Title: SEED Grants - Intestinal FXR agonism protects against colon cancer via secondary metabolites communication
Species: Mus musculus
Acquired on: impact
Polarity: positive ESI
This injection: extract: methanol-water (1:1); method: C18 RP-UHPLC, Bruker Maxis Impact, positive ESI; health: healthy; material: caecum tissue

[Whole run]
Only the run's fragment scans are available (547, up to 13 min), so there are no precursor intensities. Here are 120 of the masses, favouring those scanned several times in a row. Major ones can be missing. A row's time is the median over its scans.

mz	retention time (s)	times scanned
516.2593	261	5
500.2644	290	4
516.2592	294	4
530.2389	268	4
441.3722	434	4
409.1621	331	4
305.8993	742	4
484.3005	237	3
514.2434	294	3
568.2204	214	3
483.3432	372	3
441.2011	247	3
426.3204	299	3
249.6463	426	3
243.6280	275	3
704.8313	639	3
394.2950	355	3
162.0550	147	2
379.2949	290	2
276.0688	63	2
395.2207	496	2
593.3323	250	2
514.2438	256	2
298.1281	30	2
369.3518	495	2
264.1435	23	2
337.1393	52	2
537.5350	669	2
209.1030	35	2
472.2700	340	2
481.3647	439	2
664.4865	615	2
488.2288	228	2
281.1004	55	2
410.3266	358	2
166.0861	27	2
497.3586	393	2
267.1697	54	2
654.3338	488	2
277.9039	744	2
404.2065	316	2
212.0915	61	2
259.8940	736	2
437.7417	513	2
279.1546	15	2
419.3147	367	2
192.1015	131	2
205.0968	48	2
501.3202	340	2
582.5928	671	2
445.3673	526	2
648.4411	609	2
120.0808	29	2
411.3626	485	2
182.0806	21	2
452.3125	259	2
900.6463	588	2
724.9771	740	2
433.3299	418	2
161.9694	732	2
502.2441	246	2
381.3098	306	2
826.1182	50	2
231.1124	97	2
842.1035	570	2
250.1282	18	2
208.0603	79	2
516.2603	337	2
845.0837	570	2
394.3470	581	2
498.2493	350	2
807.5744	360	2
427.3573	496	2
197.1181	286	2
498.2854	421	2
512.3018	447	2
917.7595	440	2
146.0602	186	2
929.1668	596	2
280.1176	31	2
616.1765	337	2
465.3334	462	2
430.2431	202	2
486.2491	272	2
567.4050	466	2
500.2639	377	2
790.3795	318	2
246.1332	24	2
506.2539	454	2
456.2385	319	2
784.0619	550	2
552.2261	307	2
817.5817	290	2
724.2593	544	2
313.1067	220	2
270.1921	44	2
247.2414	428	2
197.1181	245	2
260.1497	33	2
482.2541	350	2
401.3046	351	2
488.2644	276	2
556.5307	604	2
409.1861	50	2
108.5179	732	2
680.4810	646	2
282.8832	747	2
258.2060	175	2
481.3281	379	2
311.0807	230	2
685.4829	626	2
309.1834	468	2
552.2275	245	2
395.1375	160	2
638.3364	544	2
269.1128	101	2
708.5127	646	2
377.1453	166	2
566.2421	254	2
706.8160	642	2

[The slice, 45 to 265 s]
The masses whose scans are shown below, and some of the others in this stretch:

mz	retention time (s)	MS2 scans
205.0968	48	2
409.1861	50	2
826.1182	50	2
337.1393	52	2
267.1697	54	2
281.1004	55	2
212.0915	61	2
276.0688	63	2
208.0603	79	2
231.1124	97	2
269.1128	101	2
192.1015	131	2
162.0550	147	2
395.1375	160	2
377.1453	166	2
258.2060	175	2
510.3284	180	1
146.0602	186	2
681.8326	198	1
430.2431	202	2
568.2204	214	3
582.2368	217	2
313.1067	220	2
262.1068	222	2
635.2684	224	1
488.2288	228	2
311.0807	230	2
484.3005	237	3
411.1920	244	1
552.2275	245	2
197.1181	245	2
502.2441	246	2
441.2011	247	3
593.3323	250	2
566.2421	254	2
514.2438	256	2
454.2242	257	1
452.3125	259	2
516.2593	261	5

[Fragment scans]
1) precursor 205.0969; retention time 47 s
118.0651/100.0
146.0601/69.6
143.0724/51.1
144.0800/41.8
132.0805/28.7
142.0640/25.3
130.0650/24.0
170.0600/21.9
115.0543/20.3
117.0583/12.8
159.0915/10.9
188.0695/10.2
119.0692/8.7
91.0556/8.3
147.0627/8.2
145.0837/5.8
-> C11H12N2O2, seen as [M+H]+. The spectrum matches Tryptophan, NC(Cc1c[nH]c2ccccc12)C(=O)O (MSI level 2).
Fragment ions:
188.0695 C11H10NO2+ (loss of NH3)
170.0600 C11H8NO+ (loss of H2O + NH3)
159.0915 C10H11N2+ tryptophan immonium
146.0601 C9H8NO+ (loss of C2H5NO)
144.0800 C10H10N+ (loss of CH3NO2)
143.0724 C10H9N+•
132.0805 C9H10N+ (piece *Cc1c[nH]c2ccccc12)
130.0650 C9H8N+ indolylmethyl (quinolinium)
118.0651 C8H8N+ (piece *c1c[nH]c2ccccc12)
115.0543 C9H7+ (loss of C2H6N2O2)

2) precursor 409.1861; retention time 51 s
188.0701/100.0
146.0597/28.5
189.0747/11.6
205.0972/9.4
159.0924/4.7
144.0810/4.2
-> Ion formula C22H25N4O4+; adduct and structure open. Estimated probability 0.99. Class: Indoles and derivatives.
Fragment ions:
205.0972 C11H13N2O2+
188.0701 C11H10NO2+
159.0924 C10H11N2+
146.0597 C9H8NO+
144.0810 C10H10N+

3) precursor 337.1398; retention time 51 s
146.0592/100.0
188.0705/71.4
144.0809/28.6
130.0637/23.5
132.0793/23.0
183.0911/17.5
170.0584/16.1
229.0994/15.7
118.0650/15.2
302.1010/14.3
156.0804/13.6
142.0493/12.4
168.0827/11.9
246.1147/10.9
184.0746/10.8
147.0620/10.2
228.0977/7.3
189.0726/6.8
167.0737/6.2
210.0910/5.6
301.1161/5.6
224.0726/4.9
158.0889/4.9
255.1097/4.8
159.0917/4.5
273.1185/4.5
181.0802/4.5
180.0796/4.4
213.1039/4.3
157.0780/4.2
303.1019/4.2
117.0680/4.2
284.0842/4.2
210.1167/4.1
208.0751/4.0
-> C16H21N2O6+; most likely C16H20N2O6 as [M+H]+. No structure assigned. Estimated probability 0.97.
Fragment ions:
302.1010 C16H16NO5+ (loss of H2O + NH3)
210.0910 C14H12NO+
208.0751 C14H10NO+
188.0705 C11H10NO2+
184.0746 C12H10NO+
183.0911 C12H11N2+
180.0796 C13H10N+
159.0917 C10H11N2+
156.0804 C11H10N+
146.0592 C9H8NO+
144.0809 C10H10N+
142.0493 C6H8NO3+
118.0650 C8H8N+
Possible structures for C16H20N2O6 [M+H]+ (probability):
NC(Cc1cn(C2OCC(O)C(O)C2O)c2ccccc12)C(=O)O, p=11%
NC(Cc1cn(C2OC(CO)C(O)C2O)c2ccccc12)C(=O)O (in silico), p=9%
O=C(O)C1Cc2c([nH]c3ccccc23)C(C(O)C(O)C(O)CO)N1, p=8%
NC(Cc1c(C2OCC(O)C(O)C2O)[nH]c2ccccc12)C(=O)O, p=7%
none of these, p=65%

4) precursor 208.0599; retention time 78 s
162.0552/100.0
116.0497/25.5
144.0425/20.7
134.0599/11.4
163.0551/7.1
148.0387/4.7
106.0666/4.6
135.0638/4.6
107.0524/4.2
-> Ion formula C10H10NO4+; adduct and structure open. This ion alone may not settle the call. Estimated probability 0.94.
Fragment ions:
162.0552 C9H8NO2+ (loss of CH2O2)
148.0387 C8H6NO2+ (loss of C2H4O2)
134.0599 C8H8NO+ (loss of C2H2O3)
116.0497 C8H6N+ (loss of C2H4O4)

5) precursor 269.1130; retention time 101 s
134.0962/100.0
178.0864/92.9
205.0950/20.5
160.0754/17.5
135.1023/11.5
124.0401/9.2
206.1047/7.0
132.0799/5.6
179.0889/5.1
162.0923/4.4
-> C12H17N2O5+; most likely C12H16N2O5 as [M+H]+. No structure assigned. Estimated probability 0.91. Class: Carboxylic acids and derivatives.
Fragment ions:
178.0864 C10H12NO2+ (loss of C2H5NO3)
160.0754 C10H10NO+
134.0962 C9H12N+
132.0799 C9H10N+
124.0401 C6H6NO2+
Possible structures for C12H16N2O5 [M+H]+ (probability):
NC(CCCCn1c(C=O)ccc1C(=O)O)C(=O)O (in silico), p=19%
none of these, p=81%

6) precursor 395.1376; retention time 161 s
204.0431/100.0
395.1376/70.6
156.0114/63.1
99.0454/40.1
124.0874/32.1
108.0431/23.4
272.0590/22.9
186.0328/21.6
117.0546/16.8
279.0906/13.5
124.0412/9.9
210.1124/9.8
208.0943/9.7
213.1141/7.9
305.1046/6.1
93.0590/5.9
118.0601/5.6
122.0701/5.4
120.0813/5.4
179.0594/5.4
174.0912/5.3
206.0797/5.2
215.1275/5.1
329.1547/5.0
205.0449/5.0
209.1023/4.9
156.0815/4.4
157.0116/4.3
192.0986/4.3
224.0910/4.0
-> C17H23N4O5S+; most likely C17H22N4O5S as [M+H]+. No structure assigned. Estimated probability 0.93.
Fragment ions:
395.1376 C17H23N4O5S+ (precursor)
279.0906 C12H15N4O2S+
272.0590 C11H14NO5S+
224.0910 C11H14NO4+
215.1275 C11H19O4+
213.1141 C12H13N4+
210.1124 C11H16NO3+
209.1023 C9H13N4O2+
204.0431 C6H10N3O3S+
192.0986 C6H14N3O4+
174.0912 C11H12NO+
156.0815 C11H10N+
156.0114 C6H6NO2S+
124.0874 C6H10N3+
120.0813 C8H10N+
117.0546 C5H9O3+
108.0431 C4H4N4+•
Possible structures for C17H22N4O5S [M+H]+ (probability):
Cc1cc(C)nc(NS(=O)(=O)c2ccc(NC3CC(O)C(CO)O3)cc2)n1 (in silico), p=17%
none of these, p=83%

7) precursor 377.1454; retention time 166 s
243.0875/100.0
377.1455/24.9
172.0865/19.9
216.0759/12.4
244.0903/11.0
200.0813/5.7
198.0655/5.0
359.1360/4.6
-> Neutral formula C17H20N4O6 ([M+H]+); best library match Riboflavin, SMILES Cc1cc2nc3c(=O)[nH]c(=O)nc-3n(CC(O)C(O)C(O)CO)c2cc1C.
Fragment ions:
377.1455 C17H21N4O6+ (precursor)
359.1360 C17H19N4O5+ (loss of H2O)
243.0875 C12H11N4O2+ (piece *n1c2nc(=O)[nH]c(=O)c-2nc2cc(C)c(C)cc21)
200.0813 C11H10N3O+
198.0655 C11H8N3O+
172.0865 C10H10N3+

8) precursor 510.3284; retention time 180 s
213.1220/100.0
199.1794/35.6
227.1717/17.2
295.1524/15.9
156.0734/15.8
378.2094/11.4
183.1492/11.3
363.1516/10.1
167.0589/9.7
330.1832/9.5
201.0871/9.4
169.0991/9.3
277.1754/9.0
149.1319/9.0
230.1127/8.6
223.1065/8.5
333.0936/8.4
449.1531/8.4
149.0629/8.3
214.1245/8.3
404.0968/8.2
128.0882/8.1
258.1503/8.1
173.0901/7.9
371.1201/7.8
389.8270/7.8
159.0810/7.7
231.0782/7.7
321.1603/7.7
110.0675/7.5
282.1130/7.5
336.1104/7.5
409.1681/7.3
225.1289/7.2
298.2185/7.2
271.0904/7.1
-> Ion formula probably C25H44N5O6+. Estimated probability 0.57.
Fragment ions:
295.1524 C14H21N3O4+•
277.1754 C12H25N2O5+
230.1127 C9H16N3O4+
213.1220 C8H15N5O2+•
201.0871 C8H13N2O4+
183.1492 C10H19N2O+
159.0810 C11H11O+
149.1319 C11H17+
Possible structures for C25H43N5O6 [M+H]+ (probability):
CC(C)CC(N)C(=O)NC(CC(C)C)C(=O)NC(C)C(=O)N1CCCC1C(=O)N1CCCC1C(=O)O (in silico), p=6%
CC(C)CC(N)C(=O)NC(C)C(=O)NC(CC(C)C)C(=O)N1CCCC1C(=O)N1CCCC1C(=O)O, p=5%
none of these, p=89%

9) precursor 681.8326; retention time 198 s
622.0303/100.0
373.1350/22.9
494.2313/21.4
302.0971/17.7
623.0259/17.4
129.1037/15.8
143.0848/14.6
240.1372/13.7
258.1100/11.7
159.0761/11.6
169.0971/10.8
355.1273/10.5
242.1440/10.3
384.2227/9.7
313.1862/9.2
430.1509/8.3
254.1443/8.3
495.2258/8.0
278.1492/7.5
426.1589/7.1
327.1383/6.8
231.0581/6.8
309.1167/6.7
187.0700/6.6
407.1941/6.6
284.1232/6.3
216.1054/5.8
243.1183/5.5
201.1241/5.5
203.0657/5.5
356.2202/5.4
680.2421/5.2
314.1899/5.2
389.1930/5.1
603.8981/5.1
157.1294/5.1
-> Small ions: 169.0971 C8H13N2O2+, 159.0761 C6H11N2O3+, 143.0848 C11H11+.

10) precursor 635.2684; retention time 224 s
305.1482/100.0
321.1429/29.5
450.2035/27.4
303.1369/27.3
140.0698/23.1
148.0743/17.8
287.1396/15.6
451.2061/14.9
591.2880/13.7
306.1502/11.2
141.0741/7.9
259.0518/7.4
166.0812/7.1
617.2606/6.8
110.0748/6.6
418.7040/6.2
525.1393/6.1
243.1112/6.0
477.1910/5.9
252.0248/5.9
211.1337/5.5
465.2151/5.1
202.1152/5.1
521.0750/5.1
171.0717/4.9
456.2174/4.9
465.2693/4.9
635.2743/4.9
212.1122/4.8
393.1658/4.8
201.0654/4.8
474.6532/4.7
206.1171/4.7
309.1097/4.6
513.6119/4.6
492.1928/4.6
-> C33H39N4O9+; most likely C33H38N4O9 as [M+H]+. No structure assigned. This scan alone may not settle the call. Estimated probability 0.84.
Fragment ions:
635.2743 C33H39N4O9+ (precursor)
617.2606 C33H37N4O8+ (loss of H2O)
477.1910 C28H29O7+
465.2151 C30H29N2O3+
456.2174 C29H30NO4+
451.2061 C22H31N2O8+
393.1658 C19H25N2O7+
321.1429 C16H21N2O5+
305.1482 C16H21N2O4+
303.1369 C21H19O2+
287.1396 C16H19N2O3+
259.0518 C4H11N4O9+
252.0248 C9H6N3O6+
212.1122 C7H18NO6+
211.1337 C12H19O3+
206.1171 C12H16NO2+
201.0654 C11H9N2O2+
166.0812 C4H12N3O4+
148.0743 C7H8N4+•
140.0698 C7H10NO2+

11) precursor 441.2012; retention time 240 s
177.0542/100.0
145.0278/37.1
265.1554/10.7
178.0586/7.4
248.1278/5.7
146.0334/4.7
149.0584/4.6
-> [M+H]+ of C24H28N2O6. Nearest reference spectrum Diferuloyl putrescine, COc1cc(C=CC(=O)NCCCCNC(=O)C=Cc2ccc(O)c(OC)c2)ccc1O; the fit is partial, so an isomer is as likely.
Fragment ions:
265.1554 C14H21N2O3+
248.1278 C14H18NO3+
177.0542 C10H9O3+
145.0278 C9H5O2+

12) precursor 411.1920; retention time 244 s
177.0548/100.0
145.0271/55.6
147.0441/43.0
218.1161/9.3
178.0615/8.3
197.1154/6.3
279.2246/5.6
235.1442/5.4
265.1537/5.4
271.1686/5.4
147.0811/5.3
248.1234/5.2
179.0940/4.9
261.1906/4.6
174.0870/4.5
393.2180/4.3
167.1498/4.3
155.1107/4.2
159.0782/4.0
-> Ion formula probably C23H27N2O5+. Estimated probability 0.68.
Fragment ions:
271.1686 C18H23O2+
265.1537 C14H21N2O3+
235.1442 C13H19N2O2+
177.0548 C10H9O3+
147.0811 C10H11O+
147.0441 C9H7O2+
Possible structures for C23H26N2O5 [M+H]+ (probability):
COc1cc(C=CC(=O)NCCCCNC(=O)C=Cc2ccc(O)cc2)ccc1O, p=40%
none of these, p=60%

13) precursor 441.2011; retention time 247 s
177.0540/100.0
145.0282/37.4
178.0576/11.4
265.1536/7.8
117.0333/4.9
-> C24H28N2O6, [M+H]+: Diferuloyl putrescine or an isomer (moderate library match). COc1cc(C=CC(=O)NCCCCNC(=O)C=Cc2ccc(O)c(OC)c2)ccc1O.
Fragment ions:
265.1536 C14H21N2O3+
177.0540 C10H9O3+
145.0282 C9H5O2+
117.0333 C8H5O+

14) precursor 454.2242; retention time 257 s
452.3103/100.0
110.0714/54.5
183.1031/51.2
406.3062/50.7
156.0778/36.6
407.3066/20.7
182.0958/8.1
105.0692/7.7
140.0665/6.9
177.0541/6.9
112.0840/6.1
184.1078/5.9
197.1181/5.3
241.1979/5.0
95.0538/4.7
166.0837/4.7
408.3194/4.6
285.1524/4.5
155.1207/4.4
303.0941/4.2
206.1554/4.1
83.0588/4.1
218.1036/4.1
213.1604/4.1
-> Small ions: 110.0714 C5H8N3+, 105.0692 C8H9+.

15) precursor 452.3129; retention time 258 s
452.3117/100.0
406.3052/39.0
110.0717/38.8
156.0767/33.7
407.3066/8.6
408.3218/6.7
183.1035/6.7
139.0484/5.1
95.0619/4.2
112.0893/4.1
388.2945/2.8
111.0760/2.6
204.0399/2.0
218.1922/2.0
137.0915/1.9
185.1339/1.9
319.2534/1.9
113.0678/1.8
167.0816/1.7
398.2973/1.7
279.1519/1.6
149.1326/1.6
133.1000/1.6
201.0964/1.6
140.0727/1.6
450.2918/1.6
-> C24H42N3O5+; most likely C24H41N3O5 as [M+H]+. No structure assigned. Estimated probability 0.91.
Fragment ions:
452.3117 C24H42N3O5+ (precursor)
408.3218 C23H42N3O3+ (loss of CO2)
406.3052 C23H40N3O3+ (loss of CH2O2)
388.2945 C23H38N3O2+ (loss of CH2O2 + H2O)
204.0399 C9H6N3O3+
183.1035 C13H13N+•
167.0816 C8H11N2O2+
156.0767 C6H10N3O2+
149.1326 C11H17+
137.0915 C4H13N2O3+
110.0717 C5H8N3+
Possible structures for C24H41N3O5 [M+H]+ (probability):
O=C(O)CCCCCCCCCCCCCCCCC(=O)NC(Cc1cnc[nH]1)C(=O)O (in silico), p=12%
O=C(CCCCCCCC1OC1CCCCCCCCO)NC(Cc1cnc[nH]1)C(=O)O (in silico), p=4%
none of these, p=84%

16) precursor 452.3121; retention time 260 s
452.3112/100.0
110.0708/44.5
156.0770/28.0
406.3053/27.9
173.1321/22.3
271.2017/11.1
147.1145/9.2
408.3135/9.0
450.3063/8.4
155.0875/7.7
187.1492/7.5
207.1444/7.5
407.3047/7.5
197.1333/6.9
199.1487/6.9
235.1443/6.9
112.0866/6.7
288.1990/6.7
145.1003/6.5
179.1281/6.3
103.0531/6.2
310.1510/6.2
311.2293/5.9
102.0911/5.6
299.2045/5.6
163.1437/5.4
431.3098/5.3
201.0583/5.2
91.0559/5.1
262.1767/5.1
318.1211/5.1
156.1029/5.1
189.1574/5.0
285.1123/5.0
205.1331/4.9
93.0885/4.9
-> Ion formula probably C24H42N3O5+. Estimated probability 0.54.
Fragment ions:
406.3053 C23H40N3O3+ (loss of CH2O2)
310.1510 C15H22N2O5+•
271.2017 C14H27N2O3+
262.1767 C11H24N3O4+
235.1443 C13H19N2O2+
205.1331 C12H17N2O+
199.1487 C15H19+
197.1333 C15H17+
179.1281 C8H19O4+
173.1321 C13H17+
163.1437 C7H19N2O2+
156.0770 C6H10N3O2+
145.1003 C11H13+
112.0866 C5H10N3+
110.0708 C5H8N3+
102.0911 C5H12NO+
Possible structures for C24H41N3O5 [M+H]+ (probability):
O=C(O)CCCCCCCCCCCCCCCCC(=O)NC(Cc1cnc[nH]1)C(=O)O (in silico), p=10%
none of these, p=90%

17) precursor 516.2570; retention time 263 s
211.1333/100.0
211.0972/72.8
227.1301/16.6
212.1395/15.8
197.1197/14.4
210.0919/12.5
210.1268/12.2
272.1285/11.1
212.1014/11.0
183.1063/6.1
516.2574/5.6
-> Ion formula probably C28H38NO8+. This scan alone may not settle the call. Estimated probability 0.57.
Fragment ions:
516.2574 C28H38NO8+ (precursor)
272.1285 C16H18NO3+
227.1301 C15H17NO+•
211.1333 C12H19O3+
211.0972 C11H15O4+
210.1268 C15H16N+
210.0919 C14H12NO+
197.1197 C14H15N+•

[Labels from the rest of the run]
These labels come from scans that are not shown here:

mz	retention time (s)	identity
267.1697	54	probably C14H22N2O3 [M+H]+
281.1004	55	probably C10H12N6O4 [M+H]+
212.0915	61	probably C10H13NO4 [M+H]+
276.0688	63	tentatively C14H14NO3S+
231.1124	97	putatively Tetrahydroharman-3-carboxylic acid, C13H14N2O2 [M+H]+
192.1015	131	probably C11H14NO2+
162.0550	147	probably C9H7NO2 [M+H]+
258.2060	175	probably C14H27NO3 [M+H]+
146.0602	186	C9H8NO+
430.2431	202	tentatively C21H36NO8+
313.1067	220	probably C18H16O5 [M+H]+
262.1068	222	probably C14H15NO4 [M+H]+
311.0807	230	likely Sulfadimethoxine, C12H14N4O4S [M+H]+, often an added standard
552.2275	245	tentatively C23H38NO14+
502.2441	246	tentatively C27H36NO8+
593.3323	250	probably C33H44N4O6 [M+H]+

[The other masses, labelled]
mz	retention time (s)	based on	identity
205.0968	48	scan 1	putatively Tryptophan, C11H12N2O2 [M+H]+
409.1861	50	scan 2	C22H25N4O4+
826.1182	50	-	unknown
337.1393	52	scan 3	probably C16H20N2O6 [M+H]+
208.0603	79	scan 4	probably C10H10NO4+
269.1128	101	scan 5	probably C12H16N2O5 [M+H]+
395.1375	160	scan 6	probably C17H22N4O5S [M+H]+
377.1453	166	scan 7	putatively Riboflavin, C17H20N4O6 [M+H]+
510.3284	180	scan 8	tentatively C25H44N5O6+
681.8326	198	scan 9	unknown
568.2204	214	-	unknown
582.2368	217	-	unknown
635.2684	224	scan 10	probably C33H38N4O9 [M+H]+
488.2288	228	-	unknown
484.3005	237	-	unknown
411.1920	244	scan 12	tentatively C23H27N2O5+
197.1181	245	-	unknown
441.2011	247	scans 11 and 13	tentatively Diferuloyl putrescine or an isomer, C24H28N2O6 [M+H]+
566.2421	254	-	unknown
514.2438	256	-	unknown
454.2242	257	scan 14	unknown
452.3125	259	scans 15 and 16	probably C24H41N3O5 [M+H]+
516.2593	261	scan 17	tentatively C28H38NO8+